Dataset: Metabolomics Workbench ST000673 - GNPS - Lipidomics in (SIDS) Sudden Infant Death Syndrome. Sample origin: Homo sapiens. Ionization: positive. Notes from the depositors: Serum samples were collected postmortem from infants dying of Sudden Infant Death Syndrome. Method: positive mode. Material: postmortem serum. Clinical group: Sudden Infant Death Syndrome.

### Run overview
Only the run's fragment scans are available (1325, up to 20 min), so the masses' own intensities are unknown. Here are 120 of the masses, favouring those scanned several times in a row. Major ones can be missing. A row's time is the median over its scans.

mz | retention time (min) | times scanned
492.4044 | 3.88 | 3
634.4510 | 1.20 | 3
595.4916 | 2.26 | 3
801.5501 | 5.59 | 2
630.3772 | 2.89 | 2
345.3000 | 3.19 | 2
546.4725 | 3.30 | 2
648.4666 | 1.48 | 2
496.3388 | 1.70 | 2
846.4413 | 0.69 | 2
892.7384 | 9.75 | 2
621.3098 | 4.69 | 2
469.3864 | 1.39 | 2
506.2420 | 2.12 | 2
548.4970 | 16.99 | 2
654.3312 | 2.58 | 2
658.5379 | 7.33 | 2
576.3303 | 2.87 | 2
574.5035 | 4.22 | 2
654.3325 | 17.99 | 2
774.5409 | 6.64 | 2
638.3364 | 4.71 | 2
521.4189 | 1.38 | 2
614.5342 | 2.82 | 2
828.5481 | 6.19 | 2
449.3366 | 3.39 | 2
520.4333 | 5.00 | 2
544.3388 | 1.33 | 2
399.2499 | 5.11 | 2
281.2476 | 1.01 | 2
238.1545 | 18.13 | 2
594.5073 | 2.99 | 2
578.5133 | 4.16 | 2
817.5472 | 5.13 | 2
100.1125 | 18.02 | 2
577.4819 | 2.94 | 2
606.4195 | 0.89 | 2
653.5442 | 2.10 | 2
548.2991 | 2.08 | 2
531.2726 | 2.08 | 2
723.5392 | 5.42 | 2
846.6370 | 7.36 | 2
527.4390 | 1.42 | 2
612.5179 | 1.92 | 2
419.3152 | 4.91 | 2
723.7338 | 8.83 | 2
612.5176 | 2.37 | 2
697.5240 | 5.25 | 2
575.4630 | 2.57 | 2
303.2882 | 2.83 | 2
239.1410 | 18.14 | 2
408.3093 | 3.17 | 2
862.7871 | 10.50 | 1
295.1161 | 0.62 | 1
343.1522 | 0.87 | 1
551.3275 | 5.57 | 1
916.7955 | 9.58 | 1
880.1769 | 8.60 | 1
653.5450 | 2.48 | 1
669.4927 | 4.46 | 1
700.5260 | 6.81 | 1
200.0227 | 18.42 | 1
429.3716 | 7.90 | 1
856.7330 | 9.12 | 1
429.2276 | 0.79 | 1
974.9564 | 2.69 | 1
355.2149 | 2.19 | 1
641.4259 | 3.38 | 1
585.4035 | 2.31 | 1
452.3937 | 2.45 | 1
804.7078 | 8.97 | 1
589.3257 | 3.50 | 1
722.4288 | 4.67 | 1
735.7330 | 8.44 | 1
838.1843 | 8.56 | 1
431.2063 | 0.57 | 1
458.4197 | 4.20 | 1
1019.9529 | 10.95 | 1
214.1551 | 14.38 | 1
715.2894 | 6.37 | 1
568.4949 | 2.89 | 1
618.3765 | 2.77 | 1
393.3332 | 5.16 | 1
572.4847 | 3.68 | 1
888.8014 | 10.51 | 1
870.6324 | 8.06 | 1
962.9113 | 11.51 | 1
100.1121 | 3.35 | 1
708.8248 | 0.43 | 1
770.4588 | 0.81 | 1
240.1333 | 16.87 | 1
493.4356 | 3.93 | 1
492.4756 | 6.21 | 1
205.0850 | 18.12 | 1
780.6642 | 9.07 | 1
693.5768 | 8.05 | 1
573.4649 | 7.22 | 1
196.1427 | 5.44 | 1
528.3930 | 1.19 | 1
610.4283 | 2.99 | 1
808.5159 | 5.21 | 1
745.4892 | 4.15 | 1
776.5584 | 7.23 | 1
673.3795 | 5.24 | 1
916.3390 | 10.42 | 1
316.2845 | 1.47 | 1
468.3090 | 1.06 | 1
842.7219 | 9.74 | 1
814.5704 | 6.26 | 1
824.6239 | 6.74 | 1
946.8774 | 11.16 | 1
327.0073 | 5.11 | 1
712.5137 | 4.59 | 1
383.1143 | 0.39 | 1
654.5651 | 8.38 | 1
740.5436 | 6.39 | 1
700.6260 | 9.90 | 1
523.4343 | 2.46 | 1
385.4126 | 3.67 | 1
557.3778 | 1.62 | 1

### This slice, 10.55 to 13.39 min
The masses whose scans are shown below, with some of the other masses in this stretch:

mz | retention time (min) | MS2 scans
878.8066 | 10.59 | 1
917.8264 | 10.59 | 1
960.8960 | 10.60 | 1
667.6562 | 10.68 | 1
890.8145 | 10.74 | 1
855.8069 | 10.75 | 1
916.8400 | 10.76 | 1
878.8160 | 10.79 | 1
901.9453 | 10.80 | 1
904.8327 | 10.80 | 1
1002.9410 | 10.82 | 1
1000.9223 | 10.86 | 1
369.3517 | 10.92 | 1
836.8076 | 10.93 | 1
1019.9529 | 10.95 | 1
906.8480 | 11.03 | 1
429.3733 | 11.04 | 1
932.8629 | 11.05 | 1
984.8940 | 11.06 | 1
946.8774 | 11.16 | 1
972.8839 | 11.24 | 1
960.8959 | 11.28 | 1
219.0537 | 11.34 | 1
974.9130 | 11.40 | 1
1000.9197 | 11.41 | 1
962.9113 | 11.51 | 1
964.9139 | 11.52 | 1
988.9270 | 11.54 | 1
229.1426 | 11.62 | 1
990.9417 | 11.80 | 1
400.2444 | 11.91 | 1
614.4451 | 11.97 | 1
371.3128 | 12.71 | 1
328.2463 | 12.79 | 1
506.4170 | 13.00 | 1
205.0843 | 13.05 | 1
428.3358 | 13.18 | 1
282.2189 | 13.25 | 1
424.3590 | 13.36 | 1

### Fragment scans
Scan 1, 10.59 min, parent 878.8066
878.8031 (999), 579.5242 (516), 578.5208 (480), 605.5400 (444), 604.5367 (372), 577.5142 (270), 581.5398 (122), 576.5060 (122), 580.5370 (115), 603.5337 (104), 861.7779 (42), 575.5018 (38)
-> Ion formula probably C55H106NO6+. What was isolated is the M+2 isotope of that ion.

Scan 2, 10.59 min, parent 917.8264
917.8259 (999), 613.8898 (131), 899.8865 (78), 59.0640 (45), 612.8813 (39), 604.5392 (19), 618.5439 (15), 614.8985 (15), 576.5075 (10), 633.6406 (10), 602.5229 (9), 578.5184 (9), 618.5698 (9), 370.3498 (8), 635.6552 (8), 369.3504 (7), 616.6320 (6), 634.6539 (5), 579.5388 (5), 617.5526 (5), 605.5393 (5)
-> Ion formula probably C57H109N2O6+. Another ion of the same compound would help confirm this.

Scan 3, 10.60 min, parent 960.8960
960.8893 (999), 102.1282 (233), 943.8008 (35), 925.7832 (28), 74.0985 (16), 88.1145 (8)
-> Ion formula probably C61H118NO6+. Class: Glycerolipids.

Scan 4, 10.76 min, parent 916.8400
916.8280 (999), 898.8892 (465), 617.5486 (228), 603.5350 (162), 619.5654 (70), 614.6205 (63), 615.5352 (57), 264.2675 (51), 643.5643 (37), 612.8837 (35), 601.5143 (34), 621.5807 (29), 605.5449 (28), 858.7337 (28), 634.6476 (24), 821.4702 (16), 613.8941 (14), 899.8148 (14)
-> The ion is C58H110NO6+. Class: Glycerolipids.
Assigned peaks:
  916.8280 = C58H110NO6+ (precursor)
  643.5643 = C42H75O4+
  634.6476 = C42H84NO2+
  621.5807 = C40H77O4+
  619.5654 = C40H75O4+
  617.5486 = C40H73O4+
  615.5352 = C40H71O4+
  614.6205 = C42H80NO+
  603.5350 = C39H71O4+
  601.5143 = C39H69O4+
  264.2675 = C18H34N+

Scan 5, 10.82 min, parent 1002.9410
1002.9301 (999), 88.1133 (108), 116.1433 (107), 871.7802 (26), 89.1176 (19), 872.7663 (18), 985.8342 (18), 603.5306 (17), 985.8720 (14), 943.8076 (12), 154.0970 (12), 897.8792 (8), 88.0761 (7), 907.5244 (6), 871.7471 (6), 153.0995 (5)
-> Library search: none. Formula: undetermined. By mass alone: 116.1433 C7H18N+, 88.1133 C5H14N+, 88.0761 C4H10NO+.

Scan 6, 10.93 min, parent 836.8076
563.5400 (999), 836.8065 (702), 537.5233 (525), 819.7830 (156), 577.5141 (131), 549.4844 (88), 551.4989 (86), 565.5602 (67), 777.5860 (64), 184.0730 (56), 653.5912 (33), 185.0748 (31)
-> Ion formula probably C53H106NO5+.
Assigned peaks:
  836.8065 = C53H106NO5+ (precursor)
  819.7830 = C53H103O5+
  563.5400 = C37H71O3+
  537.5233 = C35H69O3+

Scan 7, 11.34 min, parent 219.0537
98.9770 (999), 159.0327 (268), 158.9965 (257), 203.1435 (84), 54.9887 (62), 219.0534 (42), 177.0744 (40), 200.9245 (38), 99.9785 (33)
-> Likely metal adduct ion.

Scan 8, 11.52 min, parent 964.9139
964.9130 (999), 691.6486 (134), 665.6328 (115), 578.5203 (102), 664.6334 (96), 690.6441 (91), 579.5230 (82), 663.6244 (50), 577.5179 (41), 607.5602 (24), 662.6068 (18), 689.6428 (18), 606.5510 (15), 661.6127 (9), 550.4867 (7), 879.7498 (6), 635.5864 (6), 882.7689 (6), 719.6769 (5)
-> The ion is C61H120NO6+. What was isolated is the M+2 isotope of that ion.

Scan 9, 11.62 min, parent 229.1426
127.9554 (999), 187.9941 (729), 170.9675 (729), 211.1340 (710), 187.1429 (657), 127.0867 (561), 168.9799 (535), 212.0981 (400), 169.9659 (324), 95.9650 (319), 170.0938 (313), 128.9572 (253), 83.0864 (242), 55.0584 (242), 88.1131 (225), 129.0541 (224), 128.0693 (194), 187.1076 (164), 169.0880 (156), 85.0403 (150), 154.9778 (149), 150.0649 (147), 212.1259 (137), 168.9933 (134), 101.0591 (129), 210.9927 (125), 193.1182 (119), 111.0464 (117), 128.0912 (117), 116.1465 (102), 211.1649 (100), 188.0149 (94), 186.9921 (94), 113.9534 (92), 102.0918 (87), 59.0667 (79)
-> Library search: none. Formula: undetermined. By mass alone: 88.1131 C5H14N+, 83.0864 C6H11+.

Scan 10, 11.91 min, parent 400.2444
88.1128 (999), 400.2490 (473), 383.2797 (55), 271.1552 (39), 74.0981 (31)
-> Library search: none. Candidate ion formulas, none certain: C17H39NO7P+, score 0.15; C19H34N3O6+, score 0.12. By mass alone: 88.1128 C5H14N+.

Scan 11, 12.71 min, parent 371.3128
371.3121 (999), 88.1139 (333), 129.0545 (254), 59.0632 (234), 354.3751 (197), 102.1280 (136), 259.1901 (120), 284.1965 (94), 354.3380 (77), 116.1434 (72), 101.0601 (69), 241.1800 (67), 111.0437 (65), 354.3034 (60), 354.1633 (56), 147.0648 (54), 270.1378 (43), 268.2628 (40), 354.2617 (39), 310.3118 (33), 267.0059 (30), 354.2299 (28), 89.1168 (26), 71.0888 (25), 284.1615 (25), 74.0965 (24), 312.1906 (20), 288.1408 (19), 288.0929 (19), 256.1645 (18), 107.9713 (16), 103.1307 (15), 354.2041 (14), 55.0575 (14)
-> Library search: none. Formula: undetermined. By mass alone: 116.1434 C7H18N+, 102.1280 C6H16N+, 74.0965 C4H12N+.

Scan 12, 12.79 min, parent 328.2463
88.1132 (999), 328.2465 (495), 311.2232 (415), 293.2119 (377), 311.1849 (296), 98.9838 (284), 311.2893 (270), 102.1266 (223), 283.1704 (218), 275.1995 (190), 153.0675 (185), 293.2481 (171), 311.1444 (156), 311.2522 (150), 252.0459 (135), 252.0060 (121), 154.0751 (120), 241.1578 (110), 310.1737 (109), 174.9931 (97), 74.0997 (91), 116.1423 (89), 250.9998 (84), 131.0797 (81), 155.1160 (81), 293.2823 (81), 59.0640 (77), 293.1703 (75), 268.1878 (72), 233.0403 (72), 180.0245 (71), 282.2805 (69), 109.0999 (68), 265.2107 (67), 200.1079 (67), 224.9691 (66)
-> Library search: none. Candidate ion formulas, none certain: C18H34NO4+, score 0.41. By mass alone: 116.1423 C7H18N+, 102.1266 C6H16N+, 88.1132 C5H14N+.

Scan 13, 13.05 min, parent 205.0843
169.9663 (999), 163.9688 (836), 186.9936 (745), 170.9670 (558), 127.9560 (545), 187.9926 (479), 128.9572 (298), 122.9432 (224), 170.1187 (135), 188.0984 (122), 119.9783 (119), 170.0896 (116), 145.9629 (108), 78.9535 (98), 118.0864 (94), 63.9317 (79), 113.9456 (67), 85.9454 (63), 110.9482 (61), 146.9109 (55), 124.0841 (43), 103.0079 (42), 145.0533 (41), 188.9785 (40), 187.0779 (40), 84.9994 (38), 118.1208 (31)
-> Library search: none. Formula: undetermined.

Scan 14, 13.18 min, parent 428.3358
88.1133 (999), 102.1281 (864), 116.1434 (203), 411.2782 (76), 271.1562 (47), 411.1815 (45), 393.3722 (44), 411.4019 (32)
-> Ion formula probably C24H46NO5+.
Assigned peaks:
  116.1434 = C7H18N+
  102.1281 = C6H16N+
  88.1133 = C5H14N+

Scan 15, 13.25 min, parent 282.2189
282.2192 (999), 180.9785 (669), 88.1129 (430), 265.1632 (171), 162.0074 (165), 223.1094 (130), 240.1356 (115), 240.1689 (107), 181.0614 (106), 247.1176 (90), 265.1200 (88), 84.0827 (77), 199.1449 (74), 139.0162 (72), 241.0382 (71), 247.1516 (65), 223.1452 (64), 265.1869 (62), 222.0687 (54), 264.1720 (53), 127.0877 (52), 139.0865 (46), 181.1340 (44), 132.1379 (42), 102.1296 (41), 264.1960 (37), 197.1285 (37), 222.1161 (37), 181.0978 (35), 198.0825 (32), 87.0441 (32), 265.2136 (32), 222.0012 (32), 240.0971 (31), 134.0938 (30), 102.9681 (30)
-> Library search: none. Formula: undetermined. By mass alone: 132.1379 C7H18NO+, 127.0877 C6H11N2O+, 88.1129 C5H14N+.

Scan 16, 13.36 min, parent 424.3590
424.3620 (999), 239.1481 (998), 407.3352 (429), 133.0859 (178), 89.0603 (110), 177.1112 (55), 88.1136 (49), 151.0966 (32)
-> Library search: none. Formula: undetermined. Neutral losses: NH3 to 407.3352. By mass alone: 89.0603 C4H9O2+.

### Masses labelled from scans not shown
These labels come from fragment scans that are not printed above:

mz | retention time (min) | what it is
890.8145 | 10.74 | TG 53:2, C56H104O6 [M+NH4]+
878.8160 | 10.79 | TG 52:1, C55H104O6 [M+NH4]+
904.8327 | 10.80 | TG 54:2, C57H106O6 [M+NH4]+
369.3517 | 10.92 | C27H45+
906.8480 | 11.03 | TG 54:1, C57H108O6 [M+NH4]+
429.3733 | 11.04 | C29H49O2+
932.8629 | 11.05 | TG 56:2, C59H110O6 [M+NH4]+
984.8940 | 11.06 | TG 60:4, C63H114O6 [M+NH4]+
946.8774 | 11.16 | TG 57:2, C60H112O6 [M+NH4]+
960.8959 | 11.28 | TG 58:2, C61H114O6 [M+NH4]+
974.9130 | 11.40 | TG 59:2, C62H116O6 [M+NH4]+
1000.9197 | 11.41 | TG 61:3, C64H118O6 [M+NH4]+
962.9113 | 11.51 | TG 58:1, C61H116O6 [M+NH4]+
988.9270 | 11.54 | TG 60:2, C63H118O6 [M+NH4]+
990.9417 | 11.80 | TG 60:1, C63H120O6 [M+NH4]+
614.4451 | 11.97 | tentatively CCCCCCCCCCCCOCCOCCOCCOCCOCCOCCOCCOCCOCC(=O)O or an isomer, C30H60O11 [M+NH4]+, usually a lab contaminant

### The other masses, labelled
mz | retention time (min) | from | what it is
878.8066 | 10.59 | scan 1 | perhaps an isotope peak of C55H106NO6+
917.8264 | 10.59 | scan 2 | tentatively C57H109N2O6+
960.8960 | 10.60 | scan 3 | tentatively C61H118NO6+
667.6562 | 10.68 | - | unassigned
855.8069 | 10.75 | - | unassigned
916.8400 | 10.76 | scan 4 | C58H110NO6+
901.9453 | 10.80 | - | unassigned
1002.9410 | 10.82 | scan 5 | unassigned
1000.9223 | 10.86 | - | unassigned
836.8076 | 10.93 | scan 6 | tentatively C53H106NO5+
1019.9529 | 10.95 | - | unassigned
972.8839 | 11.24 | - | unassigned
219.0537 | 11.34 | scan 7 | probably a metal adduct ion
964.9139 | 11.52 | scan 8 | perhaps an isotope peak of C61H120NO6+
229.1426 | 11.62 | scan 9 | unassigned
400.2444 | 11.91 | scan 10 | unassigned
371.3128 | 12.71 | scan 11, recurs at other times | unassigned (perhaps background, or a peak's tail)
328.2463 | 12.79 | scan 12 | unassigned
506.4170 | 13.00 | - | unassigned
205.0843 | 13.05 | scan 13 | unassigned
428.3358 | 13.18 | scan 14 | tentatively C24H46NO5+
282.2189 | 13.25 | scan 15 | unassigned
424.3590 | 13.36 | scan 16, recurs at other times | unassigned (perhaps background, or a peak's tail)